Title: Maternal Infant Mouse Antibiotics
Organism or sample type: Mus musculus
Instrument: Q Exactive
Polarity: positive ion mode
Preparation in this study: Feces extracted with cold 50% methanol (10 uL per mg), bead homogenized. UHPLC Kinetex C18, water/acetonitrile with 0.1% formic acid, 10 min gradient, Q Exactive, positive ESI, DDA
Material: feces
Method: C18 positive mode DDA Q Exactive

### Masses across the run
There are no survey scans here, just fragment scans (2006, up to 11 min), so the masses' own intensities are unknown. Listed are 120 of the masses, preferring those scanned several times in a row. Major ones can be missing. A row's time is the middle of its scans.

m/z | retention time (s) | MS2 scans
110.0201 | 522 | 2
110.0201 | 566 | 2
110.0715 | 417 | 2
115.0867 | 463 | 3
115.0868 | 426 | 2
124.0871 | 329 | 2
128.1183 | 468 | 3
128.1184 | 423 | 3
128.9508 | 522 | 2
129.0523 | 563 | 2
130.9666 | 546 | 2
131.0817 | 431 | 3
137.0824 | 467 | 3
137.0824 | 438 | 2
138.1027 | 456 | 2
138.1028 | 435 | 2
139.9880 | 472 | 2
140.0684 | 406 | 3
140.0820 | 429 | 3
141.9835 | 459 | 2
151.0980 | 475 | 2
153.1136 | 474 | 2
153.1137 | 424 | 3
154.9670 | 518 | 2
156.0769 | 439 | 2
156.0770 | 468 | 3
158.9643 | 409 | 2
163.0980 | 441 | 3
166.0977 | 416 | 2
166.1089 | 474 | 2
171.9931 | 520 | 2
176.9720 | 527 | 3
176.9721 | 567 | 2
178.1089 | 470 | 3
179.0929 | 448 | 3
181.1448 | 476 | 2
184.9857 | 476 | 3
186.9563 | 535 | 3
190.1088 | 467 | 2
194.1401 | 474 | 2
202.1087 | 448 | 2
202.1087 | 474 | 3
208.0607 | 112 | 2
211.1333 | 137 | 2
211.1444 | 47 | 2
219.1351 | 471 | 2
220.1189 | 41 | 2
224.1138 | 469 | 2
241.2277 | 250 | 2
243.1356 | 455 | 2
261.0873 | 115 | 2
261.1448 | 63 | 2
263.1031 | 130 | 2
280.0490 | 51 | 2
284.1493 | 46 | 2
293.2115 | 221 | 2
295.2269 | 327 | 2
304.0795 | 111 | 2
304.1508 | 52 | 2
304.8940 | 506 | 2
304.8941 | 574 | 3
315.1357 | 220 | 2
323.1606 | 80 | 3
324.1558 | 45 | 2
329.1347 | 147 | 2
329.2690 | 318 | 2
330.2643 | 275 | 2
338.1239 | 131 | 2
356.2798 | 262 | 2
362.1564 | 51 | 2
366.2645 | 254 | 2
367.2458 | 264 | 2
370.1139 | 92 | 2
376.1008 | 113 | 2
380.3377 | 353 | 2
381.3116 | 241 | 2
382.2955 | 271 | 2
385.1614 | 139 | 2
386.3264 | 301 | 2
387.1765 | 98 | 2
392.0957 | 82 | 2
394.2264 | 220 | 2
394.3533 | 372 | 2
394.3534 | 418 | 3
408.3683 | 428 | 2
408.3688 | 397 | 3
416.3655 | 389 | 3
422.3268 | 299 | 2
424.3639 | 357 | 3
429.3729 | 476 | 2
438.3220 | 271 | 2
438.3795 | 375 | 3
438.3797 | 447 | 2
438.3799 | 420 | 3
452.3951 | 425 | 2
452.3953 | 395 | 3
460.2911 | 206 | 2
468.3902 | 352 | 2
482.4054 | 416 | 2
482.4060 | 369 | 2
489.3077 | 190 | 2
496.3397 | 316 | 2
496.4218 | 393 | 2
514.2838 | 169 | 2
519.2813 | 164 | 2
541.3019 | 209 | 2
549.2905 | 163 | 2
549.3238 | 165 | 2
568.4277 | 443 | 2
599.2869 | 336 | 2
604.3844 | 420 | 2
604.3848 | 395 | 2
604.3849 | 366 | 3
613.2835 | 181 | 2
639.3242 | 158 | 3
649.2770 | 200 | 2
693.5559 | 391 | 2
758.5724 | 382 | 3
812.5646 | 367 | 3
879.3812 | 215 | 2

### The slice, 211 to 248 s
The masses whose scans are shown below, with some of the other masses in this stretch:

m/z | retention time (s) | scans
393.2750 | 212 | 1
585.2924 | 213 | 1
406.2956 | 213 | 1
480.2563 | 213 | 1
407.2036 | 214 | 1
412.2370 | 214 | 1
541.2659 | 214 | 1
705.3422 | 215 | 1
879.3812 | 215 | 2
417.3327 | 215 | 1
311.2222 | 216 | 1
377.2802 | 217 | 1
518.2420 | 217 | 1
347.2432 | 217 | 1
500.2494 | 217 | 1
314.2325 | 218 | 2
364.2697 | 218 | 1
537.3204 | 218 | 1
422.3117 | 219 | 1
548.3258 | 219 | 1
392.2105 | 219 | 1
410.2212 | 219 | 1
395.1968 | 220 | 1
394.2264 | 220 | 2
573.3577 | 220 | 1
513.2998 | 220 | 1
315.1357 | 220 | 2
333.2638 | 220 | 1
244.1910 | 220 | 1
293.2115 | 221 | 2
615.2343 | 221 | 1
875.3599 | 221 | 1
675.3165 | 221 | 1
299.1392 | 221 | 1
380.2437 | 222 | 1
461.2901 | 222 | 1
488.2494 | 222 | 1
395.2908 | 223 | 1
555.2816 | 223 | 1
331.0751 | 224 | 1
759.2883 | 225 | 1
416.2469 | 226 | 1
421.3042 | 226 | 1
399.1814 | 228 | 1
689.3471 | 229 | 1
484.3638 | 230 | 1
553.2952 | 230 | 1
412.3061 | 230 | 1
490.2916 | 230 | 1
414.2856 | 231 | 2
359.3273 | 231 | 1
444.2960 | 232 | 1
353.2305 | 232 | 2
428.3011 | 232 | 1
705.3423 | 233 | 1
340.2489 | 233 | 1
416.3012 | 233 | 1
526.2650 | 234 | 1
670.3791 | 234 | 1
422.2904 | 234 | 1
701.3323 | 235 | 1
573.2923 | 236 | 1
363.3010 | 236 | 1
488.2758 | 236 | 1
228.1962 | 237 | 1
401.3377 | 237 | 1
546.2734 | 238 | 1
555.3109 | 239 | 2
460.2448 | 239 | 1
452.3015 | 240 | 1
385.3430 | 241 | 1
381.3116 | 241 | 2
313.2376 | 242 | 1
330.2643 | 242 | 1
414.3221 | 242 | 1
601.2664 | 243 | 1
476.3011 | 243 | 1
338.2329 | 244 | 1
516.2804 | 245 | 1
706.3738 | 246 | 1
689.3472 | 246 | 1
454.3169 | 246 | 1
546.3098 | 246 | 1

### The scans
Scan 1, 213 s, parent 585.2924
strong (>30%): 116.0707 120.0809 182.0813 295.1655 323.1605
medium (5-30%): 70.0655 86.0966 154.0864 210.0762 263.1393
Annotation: Ion C30H41N4O8+, likely [M+H]+ of C30H40N4O8; structure open. Class: Carboxylic acids and derivatives.
Peak assignments:
  m/z 323.1605 C16H23N2O5+
  m/z 295.1655 C15H23N2O4+
  m/z 263.1393 C14H19N2O3+
  m/z 210.0762 C10H12NO4+
  m/z 182.0813 C9H12NO3+
  m/z 154.0864 C8H12NO2+
  m/z 120.0809 C8H10N+
  m/z 116.0707 C5H10NO2+
  m/z 86.0966 C5H12N+
  m/z 70.0655 C4H8N+

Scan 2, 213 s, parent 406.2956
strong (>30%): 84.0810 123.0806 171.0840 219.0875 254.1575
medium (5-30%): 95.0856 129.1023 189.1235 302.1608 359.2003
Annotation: Best ion formula, uncertain: C24H40NO4+.

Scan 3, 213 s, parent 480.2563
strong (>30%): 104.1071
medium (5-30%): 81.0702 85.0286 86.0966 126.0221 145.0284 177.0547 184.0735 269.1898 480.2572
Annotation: Ion C23H39NNaO8+, likely [M+Na]+ of C23H39NO8; structure open. Class: Carboxylic acids and derivatives. Another ion of the same compound would help confirm this.
Peak assignments:
  m/z 480.2572 C23H39NNaO8+ precursor
  m/z 177.0547 C10H9O3+
  m/z 145.0284 C9H5O2+
  m/z 104.1071 C5H14NO+
  m/z 86.0966 C5H12N+
  m/z 85.0286 C4H5O2+
  m/z 81.0702 C6H9+

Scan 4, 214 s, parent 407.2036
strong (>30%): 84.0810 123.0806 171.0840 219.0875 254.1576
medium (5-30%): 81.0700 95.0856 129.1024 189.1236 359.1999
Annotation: Ion C18H35N2O4S2+, likely [M+H]+ of C18H34N2O4S2; structure open. Class: Carboxylic acids and derivatives.
Peak assignments:
  m/z 359.1999 C17H31N2O4S+ (loss of CH4S)
  m/z 254.1576 C14H24NOS+ (loss of C4H11NO3S)
  m/z 219.0875 C10H19OS2+ (loss of C8H16N2O3)
  m/z 189.1236 C8H17N2O3+
  m/z 171.0840 C9H15OS+
  m/z 129.1024 C6H13N2O+
  m/z 123.0806 C8H11O+
  m/z 95.0856 C7H11+
  m/z 84.0810 C5H10N+
  m/z 81.0700 C6H9+
Chance of each structure for C18H34N2O4S2 [M+H]+:
  CSCCC(CCCCC(=O)NCCCCC(NC(C)=O)C(=O)O)SC (in silico): 12%
  something else: 88%

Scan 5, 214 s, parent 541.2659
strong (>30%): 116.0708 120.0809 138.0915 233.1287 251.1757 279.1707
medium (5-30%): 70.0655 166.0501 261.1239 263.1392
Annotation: Candidate ion formulas, none certain: C28H37N4O7+, score 0.22. Fragments with one fitting formula: 138.0915 C8H12NO+, 120.0809 C8H10N+, 116.0708 C5H10NO2+, 70.0655 C4H8N+.

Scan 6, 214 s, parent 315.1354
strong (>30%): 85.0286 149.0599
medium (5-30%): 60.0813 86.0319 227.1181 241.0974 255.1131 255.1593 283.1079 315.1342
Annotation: Best ion formula, uncertain: C17H19N2O4+. A better scan would help confirm this.
Peak assignments:
  m/z 315.1342 C17H19N2O4+ precursor
  m/z 283.1079 C16H15N2O3+ (loss of CH4O)
  m/z 255.1131 C15H15N2O2+ (loss of C2H4O2)
  m/z 241.0974 C14H13N2O2+ (loss of C3H6O2)
  m/z 227.1181 C14H15N2O+ (loss of C3H4O3)
  m/z 149.0599 C9H9O2+ (loss of C8H10N2O2)
  m/z 85.0286 C4H5O2+
  m/z 60.0813 C3H10N+

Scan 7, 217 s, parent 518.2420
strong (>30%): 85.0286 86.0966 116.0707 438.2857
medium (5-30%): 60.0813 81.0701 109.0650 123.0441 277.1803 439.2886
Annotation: Ion C24H40NO9S+, likely [M+H]+ of C24H39NO9S; structure open.
Peak assignments:
  m/z 438.2857 C24H40NO6+ (loss of SO3)
  m/z 277.1803 C17H25O3+
  m/z 123.0441 C7H7O2+
  m/z 116.0707 C5H10NO2+
  m/z 109.0650 C7H9O+
  m/z 86.0966 C5H12N+
  m/z 85.0286 C4H5O2+
  m/z 81.0701 C6H9+
  m/z 60.0813 C3H10N+

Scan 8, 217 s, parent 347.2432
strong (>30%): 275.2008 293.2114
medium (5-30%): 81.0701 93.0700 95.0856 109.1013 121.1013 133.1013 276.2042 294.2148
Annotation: Ion C18H35O6+, likely [M+H]+ of C18H34O6; structure open.
Peak assignments:
  m/z 293.2114 C18H29O3+ (loss of 3 H2O)
  m/z 275.2008 C18H27O2+
  m/z 133.1013 C10H13+
  m/z 121.1013 C9H13+
  m/z 109.1013 C8H13+
  m/z 95.0856 C7H11+
  m/z 93.0700 C7H9+
  m/z 81.0701 C6H9+

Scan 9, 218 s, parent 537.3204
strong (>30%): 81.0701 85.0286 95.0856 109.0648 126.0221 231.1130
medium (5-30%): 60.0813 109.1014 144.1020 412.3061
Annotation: Ion C25H49N2O8S+, likely [M+H]+ of C25H48N2O8S; structure open. Class: Fatty Acyls. A better scan would help confirm this.
Peak assignments:
  m/z 412.3061 C23H42NO5+ (loss of C2H7NO3S)
  m/z 231.1130 C13H15N2O2+
  m/z 144.1020 C7H14NO2+
  m/z 126.0221 C2H8NO3S+
  m/z 109.1014 C8H13+
  m/z 109.0648 C7H9O+
  m/z 95.0856 C7H11+
  m/z 85.0286 C4H5O2+
  m/z 81.0701 C6H9+
  m/z 60.0813 C3H10N+
Chance of each structure for C25H48N2O8S [M+H]+:
  C[N+](C)(C)CC(CC(=O)[O-])OC(=O)CCCCCCCCCCCCCCC(=O)NCCS(=O)(=O)O (in silico): 19%
  something else: 81%

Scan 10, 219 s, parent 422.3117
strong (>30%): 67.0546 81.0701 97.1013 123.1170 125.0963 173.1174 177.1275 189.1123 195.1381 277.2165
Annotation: Probably MG 18:1;O3, C21H40O7, as [M+NH4]+.
Peak assignments:
  m/z 277.2165 C18H29O2+
  m/z 195.1381 C12H19O2+
  m/z 189.1123 C9H17O4+
  m/z 177.1275 C12H17O+
  m/z 173.1174 C9H17O3+
  m/z 125.0963 C8H13O+
  m/z 123.1170 C9H15+
  m/z 97.1013 C7H13+
  m/z 81.0701 C6H9+
  m/z 67.0546 C5H7+

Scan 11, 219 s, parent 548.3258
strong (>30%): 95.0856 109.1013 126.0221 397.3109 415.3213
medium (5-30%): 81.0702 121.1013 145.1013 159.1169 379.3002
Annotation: Ion C27H50NO8S+, likely [M+H]+ of C27H49NO8S; structure open.
Peak assignments:
  m/z 159.1169 C12H15+
  m/z 145.1013 C11H13+
  m/z 126.0221 C2H8NO3S+
  m/z 121.1013 C9H13+
  m/z 109.1013 C8H13+
  m/z 95.0856 C7H11+
  m/z 81.0702 C6H9+

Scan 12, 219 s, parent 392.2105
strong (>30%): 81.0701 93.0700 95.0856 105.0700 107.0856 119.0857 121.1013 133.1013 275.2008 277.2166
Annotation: Ion C18H34NO6S+, likely [M+NH4]+ of C18H30O6S; structure open.
Peak assignments:
  m/z 133.1013 C10H13+
  m/z 121.1013 C9H13+
  m/z 119.0857 C9H11+
  m/z 107.0856 C8H11+
  m/z 105.0700 C8H9+
  m/z 95.0856 C7H11+
  m/z 93.0700 C7H9+
  m/z 81.0701 C6H9+

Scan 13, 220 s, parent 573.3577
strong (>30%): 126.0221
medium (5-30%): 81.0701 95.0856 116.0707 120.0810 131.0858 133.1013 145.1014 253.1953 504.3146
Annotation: Best ion formula, uncertain: C29H53N2O7S+.
Peak assignments:
  m/z 253.1953 C19H25+
  m/z 145.1014 C11H13+
  m/z 133.1013 C10H13+
  m/z 131.0858 C10H11+
  m/z 126.0221 C2H8NO3S+
  m/z 120.0810 C8H10N+
  m/z 116.0707 C5H10NO2+
  m/z 95.0856 C7H11+
  m/z 81.0701 C6H9+

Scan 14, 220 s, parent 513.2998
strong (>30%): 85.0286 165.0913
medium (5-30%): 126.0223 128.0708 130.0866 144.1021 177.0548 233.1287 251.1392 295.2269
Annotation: Best ion formula, uncertain: C26H45N2O6S+. A better scan would help confirm this.
Peak assignments:
  m/z 295.2269 C18H31O3+
  m/z 251.1392 C13H19N2O3+
  m/z 233.1287 C13H17N2O2+
  m/z 177.0548 C10H9O3+
  m/z 165.0913 C10H13O2+
  m/z 144.1021 C7H14NO2+
  m/z 130.0866 C6H12NO2+
  m/z 128.0708 C6H10NO2+
  m/z 126.0223 C2H8NO3S+
  m/z 85.0286 C4H5O2+

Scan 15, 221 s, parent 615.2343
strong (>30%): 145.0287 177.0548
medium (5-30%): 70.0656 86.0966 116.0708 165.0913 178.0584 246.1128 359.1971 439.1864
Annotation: Best ion formula, uncertain: C34H35N2O9+.
Peak assignments:
  m/z 439.1864 C24H27N2O6+ (loss of C10H8O3)
  m/z 359.1971 C20H27N2O4+
  m/z 246.1128 C14H16NO3+
  m/z 177.0548 C10H9O3+
  m/z 165.0913 C10H13O2+
  m/z 145.0287 C9H5O2+
  m/z 116.0708 C5H10NO2+
  m/z 86.0966 C5H12N+
  m/z 70.0656 C4H8N+

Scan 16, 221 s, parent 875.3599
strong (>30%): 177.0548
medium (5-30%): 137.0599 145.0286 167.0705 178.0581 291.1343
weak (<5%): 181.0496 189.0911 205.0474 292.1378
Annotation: Fragments with one fitting formula: 167.0705 C9H11O3+, 137.0599 C8H9O2+.

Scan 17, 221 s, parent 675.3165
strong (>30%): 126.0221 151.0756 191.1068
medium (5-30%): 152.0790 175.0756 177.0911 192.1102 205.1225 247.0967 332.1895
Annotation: Fragments with one fitting formula: 151.0756 C9H11O2+.

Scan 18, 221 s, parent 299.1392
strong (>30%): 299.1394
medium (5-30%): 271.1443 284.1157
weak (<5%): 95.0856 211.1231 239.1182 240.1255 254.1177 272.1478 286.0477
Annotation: Best ion formula, uncertain: C17H19N2O3+.
Peak assignments:
  m/z 299.1394 C17H19N2O3+ precursor
  m/z 284.1157 C16H16N2O3+•
  m/z 271.1443 C16H19N2O2+ (loss of CO)
  m/z 254.1177 C16H16NO2+ (loss of CH3NO)
  m/z 240.1255 C15H16N2O+•
  m/z 239.1182 C15H15N2O+ (loss of C2H4O2)
  m/z 211.1231 C14H15N2+ (loss of C3H4O3)
  m/z 95.0856 C7H11+

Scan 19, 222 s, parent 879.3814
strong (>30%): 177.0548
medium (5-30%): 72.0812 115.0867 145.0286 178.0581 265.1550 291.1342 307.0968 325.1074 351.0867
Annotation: Best ion formula, uncertain: C48H55N4O12+.
Peak assignments:
  m/z 351.0867 C20H15O6+
  m/z 325.1074 C19H17O5+
  m/z 307.0968 C19H15O4+
  m/z 291.1342 C15H19N2O4+
  m/z 265.1550 C14H21N2O3+
  m/z 177.0548 C10H9O3+
  m/z 145.0286 C9H5O2+
  m/z 115.0867 C5H11N2O+
  m/z 72.0812 C4H10N+

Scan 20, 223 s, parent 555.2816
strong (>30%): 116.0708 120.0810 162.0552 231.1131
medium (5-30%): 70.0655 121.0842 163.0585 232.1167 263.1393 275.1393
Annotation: Best ion formula, uncertain: C29H39N4O7+.
Peak assignments:
  m/z 275.1393 C15H19N2O3+
  m/z 263.1393 C14H19N2O3+
  m/z 231.1131 C13H15N2O2+
  m/z 162.0552 C9H8NO2+
  m/z 120.0810 C8H10N+
  m/z 116.0708 C5H10NO2+
  m/z 70.0655 C4H8N+

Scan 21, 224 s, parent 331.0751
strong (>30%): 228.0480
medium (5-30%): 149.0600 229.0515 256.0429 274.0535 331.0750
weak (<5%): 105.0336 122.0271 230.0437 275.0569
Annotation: Best ion formula, uncertain: C16H15N2O4S+.
Peak assignments:
  m/z 331.0750 C16H15N2O4S+ precursor
  m/z 274.0535 C14H12NO3S+ (loss of C2H3NO)
  m/z 256.0429 C14H10NO2S+ (loss of C2H5NO2)
  m/z 228.0480 C13H10NOS+ (loss of C3H5NO3)
  m/z 149.0600 C9H9O2+ (loss of C7H6N2O2S)
Chance of each structure for C16H14N2O4S [M+H]+:
  CC(C(=O)NCC(=O)O)c1ccc2oc(-c3cccs3)nc2c1 (in silico): 12%
  something else: 88%

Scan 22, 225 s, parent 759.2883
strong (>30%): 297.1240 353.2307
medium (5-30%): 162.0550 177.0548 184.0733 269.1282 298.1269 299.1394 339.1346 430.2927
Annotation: Best ion formula, uncertain: C39H43N4O12+. This spectrum alone may not be enough to confirm it.
Peak assignments:
  m/z 353.2307 C18H31N3O4+•
  m/z 339.1346 C19H19N2O4+
  m/z 299.1394 C17H19N2O3+
  m/z 297.1240 C17H17N2O3+
  m/z 269.1282 C16H17N2O2+
  m/z 177.0548 C10H9O3+
  m/z 162.0550 C9H8NO2+

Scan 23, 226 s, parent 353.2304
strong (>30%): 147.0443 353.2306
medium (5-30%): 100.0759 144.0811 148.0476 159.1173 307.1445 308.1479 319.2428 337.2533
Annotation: Best ion formula, uncertain: C18H34NaO5+. A better scan would help confirm this.

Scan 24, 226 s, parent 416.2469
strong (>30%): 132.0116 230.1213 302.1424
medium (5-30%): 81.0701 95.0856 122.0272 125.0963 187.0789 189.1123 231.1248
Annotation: Candidate ion formulas, none certain: C21H38NO5S+, score 0.83. If right, neutral C21H37NO5S, [M+H]+. Assuming C21H38NO5S+: assigned ions: 302.1424 C14H24NO4S+, 230.1213 C11H20NO2S+, 189.1123 C9H17O4+, 187.0789 C9H15O2S+, 132.0116 C4H6NO2S+, 125.0963 C8H13O+, 122.0272 C3H8NO2S+, 95.0856 C7H11+, 81.0701 C6H9+.

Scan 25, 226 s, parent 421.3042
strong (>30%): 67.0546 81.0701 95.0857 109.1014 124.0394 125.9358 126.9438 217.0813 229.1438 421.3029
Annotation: Ion C22H42N2NaO4+, likely [M+Na]+ of C22H42N2O4; structure open. Another ion of the same compound would help confirm this.
Peak assignments:
  m/z 421.3029 C22H42N2NaO4+ precursor
  m/z 229.1438 C12H21O4+ (loss of C10H21N2Na)
  m/z 124.0394 C6H6NO2+
  m/z 109.1014 C8H13+
  m/z 95.0857 C7H11+
  m/z 81.0701 C6H9+
  m/z 67.0546 C5H7+

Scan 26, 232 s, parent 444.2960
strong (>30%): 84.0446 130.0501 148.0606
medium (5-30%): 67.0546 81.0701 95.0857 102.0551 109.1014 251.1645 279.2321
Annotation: Tentatively 2-(17-carboxyheptadecanoylamino)pentanedioic acid, O=C(O)CCCCCCCCCCCCCCCCC(=O)NC(CCC(=O)O)C(=O)O or a related isomer (C23H41NO7, [M+H]+). Class: Carboxylic acids and derivatives.
Peak assignments:
  m/z 279.2321 C18H31O2+ (loss of C5H11NO5)
  m/z 251.1645 C15H23O3+ (loss of C8H19NO4)
  m/z 148.0606 C5H10NO4+
  m/z 130.0501 C5H8NO3+
  m/z 109.1014 C8H13+
  m/z 102.0551 C4H8NO2+
  m/z 95.0857 C7H11+
  m/z 84.0446 C4H6NO+
  m/z 81.0701 C6H9+
  m/z 67.0546 C5H7+
Chance of each structure for C23H41NO7 [M+H]+:
  2-(17-carboxyheptadecanoylamino)pentanedioic acid, O=C(O)CCCCCCCCCCCCCCCCC(=O)NC(CCC(=O)O)C(=O)O: 17%
  O=C(O)CCC(NC(=O)CCCCCCCC1OC1CCCCCCCCO)C(=O)O (in silico): 5%
  CCCCCCC(O)CC1OC1CCCCCCCC(=O)NC(CCC(=O)O)C(=O)O (in silico): 4%
  something else: 74%

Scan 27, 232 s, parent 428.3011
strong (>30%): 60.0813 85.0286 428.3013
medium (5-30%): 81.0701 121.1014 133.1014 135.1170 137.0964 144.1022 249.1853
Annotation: [M+H]+ of CAR 16:2;O2, C23H41NO6 (rule-based lipid annotation). The places of the oxygens and of any double bond are not determined.
Peak assignments:
  m/z 428.3013 C23H42NO6+ precursor
  m/z 249.1853 C16H25O2+ (loss of C7H17NO4)
  m/z 144.1022 C7H14NO2+
  m/z 137.0964 C9H13O+
  m/z 135.1170 C10H15+
  m/z 133.1014 C10H13+
  m/z 121.1014 C9H13+
  m/z 85.0286 C4H5O2+
  m/z 81.0701 C6H9+
  m/z 60.0813 C3H10N+

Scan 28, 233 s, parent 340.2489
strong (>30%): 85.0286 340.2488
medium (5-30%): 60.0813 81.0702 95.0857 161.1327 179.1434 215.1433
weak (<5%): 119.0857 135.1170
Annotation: Lipid: CAR 12:2 (C19H33NO4, [M+H]+). Double-bond position and branching are not determined.
Peak assignments:
  m/z 340.2488 C19H34NO4+ precursor
  m/z 179.1434 C12H19O+ (loss of C7H15NO3)
  m/z 161.1327 C12H17+ (loss of C7H17NO4)
  m/z 135.1170 C10H15+
  m/z 119.0857 C9H11+
  m/z 95.0857 C7H11+
  m/z 85.0286 C4H5O2+
  m/z 81.0702 C6H9+
  m/z 60.0813 C3H10N+

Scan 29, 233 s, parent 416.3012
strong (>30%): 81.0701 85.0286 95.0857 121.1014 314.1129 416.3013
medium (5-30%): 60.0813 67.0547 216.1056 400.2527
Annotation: Level 3: CAR 15:1;O2 | C22H41NO6 | [M+H]+. Only the carbons, unsaturation and extra oxygens of the chain are known.
Peak assignments:
  m/z 416.3013 C22H42NO6+ precursor
  m/z 121.1014 C9H13+
  m/z 95.0857 C7H11+
  m/z 85.0286 C4H5O2+
  m/z 81.0701 C6H9+
  m/z 67.0547 C5H7+
  m/z 60.0813 C3H10N+

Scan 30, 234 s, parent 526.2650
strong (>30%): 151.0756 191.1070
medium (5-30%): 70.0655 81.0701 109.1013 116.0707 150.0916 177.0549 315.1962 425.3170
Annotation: The ion is C26H40NO10+.
Peak assignments:
  m/z 315.1962 C20H27O3+
  m/z 191.1070 C12H15O2+
  m/z 177.0549 C10H9O3+
  m/z 151.0756 C9H11O2+
  m/z 150.0916 C9H12NO+
  m/z 109.1013 C8H13+
  m/z 81.0701 C6H9+

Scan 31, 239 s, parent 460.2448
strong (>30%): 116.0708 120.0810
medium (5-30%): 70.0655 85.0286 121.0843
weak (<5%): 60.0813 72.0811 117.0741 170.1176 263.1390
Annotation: The ion is C24H34N3O6+.
Peak assignments:
  m/z 170.1176 C9H16NO2+
  m/z 120.0810 C8H10N+
  m/z 116.0708 C5H10NO2+
  m/z 85.0286 C4H5O2+
  m/z 70.0655 C4H8N+

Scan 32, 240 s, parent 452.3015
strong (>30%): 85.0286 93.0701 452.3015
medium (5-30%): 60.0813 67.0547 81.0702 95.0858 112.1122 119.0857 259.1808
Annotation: [M+H]+ of CAR 18:4;O2, C25H41NO6 (rule-based lipid annotation). The places of the oxygens and of any double bond are not determined.
Peak assignments:
  m/z 452.3015 C25H42NO6+ precursor
  m/z 119.0857 C9H11+
  m/z 112.1122 C7H14N+
  m/z 95.0858 C7H11+
  m/z 93.0701 C7H9+
  m/z 85.0286 C4H5O2+
  m/z 81.0702 C6H9+
  m/z 67.0547 C5H7+
  m/z 60.0813 C3H10N+

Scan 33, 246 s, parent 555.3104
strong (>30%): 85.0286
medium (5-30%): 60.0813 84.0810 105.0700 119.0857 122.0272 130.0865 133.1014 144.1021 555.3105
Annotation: Candidate ion formulas, none certain: C28H47N2O7S+, score 0.63. Assuming C28H47N2O7S+: assigned ions: 144.1021 C7H14NO2+, 133.1014 C10H13+, 130.0865 C6H12NO2+, 122.0272 C3H8NO2S+, 119.0857 C9H11+, 105.0700 C8H9+, 85.0286 C4H5O2+, 84.0810 C5H10N+, 60.0813 C3H10N+.

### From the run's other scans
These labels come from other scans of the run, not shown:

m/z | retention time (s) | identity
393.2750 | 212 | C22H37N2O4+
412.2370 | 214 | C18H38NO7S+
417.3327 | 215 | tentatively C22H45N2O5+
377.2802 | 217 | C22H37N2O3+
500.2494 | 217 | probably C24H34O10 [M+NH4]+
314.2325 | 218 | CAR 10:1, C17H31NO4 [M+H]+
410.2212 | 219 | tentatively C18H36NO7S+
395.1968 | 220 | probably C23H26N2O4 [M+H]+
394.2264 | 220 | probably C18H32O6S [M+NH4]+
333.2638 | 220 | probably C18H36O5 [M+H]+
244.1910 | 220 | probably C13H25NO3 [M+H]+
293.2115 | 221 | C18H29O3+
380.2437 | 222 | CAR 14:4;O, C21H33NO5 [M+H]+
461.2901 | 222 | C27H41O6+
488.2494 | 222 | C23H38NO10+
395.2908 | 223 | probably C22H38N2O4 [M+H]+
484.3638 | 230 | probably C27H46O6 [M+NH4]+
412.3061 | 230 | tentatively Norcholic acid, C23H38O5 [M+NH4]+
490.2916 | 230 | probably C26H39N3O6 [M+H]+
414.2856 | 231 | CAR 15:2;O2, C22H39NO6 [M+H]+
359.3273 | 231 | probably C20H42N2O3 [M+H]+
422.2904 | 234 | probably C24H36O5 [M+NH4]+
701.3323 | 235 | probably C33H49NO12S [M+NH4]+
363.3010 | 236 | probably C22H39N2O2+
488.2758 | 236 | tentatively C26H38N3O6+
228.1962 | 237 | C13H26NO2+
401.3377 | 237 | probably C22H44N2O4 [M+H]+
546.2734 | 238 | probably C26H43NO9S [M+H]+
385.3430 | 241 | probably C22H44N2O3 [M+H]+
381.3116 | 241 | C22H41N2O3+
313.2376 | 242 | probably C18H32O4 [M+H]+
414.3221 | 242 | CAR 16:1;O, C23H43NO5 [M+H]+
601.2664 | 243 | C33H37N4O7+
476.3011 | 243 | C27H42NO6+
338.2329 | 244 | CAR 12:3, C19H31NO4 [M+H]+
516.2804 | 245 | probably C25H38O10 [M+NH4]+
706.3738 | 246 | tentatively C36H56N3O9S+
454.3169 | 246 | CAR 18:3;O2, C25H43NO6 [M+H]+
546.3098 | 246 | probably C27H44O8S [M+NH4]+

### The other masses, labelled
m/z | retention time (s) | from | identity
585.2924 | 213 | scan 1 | probably C30H40N4O8 [M+H]+
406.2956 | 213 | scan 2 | tentatively C24H40NO4+
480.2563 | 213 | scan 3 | probably C23H39NO8 [M+Na]+
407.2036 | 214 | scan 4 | probably C18H34N2O4S2 [M+H]+
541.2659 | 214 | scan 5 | unknown
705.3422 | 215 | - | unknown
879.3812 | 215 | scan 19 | tentatively C48H55N4O12+
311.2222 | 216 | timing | probably [M+H-2H2O]+ of the molecule that gives 347.2432 (C18H34O6)
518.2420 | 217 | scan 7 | probably C24H39NO9S [M+H]+
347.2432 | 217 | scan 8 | probably C18H34O6 [M+H]+
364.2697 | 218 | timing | probably [M+NH4]+ of the molecule that gives 347.2432 (C18H34O6)
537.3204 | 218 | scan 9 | probably C25H48N2O8S [M+H]+
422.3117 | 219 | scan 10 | likely MG 18:1;O3, C21H40O7 [M+NH4]+
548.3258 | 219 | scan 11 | probably C27H49NO8S [M+H]+
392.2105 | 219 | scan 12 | probably C18H30O6S [M+NH4]+
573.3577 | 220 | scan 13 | tentatively C29H53N2O7S+
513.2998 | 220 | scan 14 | tentatively C26H45N2O6S+
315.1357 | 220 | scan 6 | tentatively C17H19N2O4+
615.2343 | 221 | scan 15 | tentatively C34H35N2O9+
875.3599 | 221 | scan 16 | unknown
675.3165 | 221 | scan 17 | unknown
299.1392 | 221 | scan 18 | tentatively C17H19N2O3+
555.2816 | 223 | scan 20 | tentatively C29H39N4O7+
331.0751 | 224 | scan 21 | tentatively C16H15N2O4S+
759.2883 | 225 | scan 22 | tentatively C39H43N4O12+
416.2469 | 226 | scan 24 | unknown
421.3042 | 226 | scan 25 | probably C22H42N2O4 [M+Na]+
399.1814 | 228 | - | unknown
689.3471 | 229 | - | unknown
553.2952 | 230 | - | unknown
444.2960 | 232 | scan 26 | tentatively 2-(17-carboxyheptadecanoylamino)pentanedioic acid or an isomer, C23H41NO7 [M+H]+
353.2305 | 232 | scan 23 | tentatively C18H34NaO5+
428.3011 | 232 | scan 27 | CAR 16:2;O2, C23H41NO6 [M+H]+
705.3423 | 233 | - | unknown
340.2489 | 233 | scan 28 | CAR 12:2, C19H33NO4 [M+H]+
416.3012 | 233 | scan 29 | CAR 15:1;O2, C22H41NO6 [M+H]+
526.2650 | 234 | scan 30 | C26H40NO10+
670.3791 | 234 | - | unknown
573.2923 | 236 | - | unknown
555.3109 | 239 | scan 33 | unknown
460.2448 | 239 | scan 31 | C24H34N3O6+
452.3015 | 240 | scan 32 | CAR 18:4;O2, C25H41NO6 [M+H]+
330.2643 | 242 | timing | probably [M+NH4]+ of the molecule that gives 313.2376 (C18H32O4)
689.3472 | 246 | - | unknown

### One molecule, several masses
- At 217 s, 3 masses probably come from one molecule, C18H34O6: 347.2432 [M+H]+, 364.2697 [M+NH4]+ and 311.2222 [M+H-2H2O]+.
- At 242 s, 2 masses probably come from one molecule, C18H32O4: 313.2376 [M+H]+ and 330.2643 [M+NH4]+.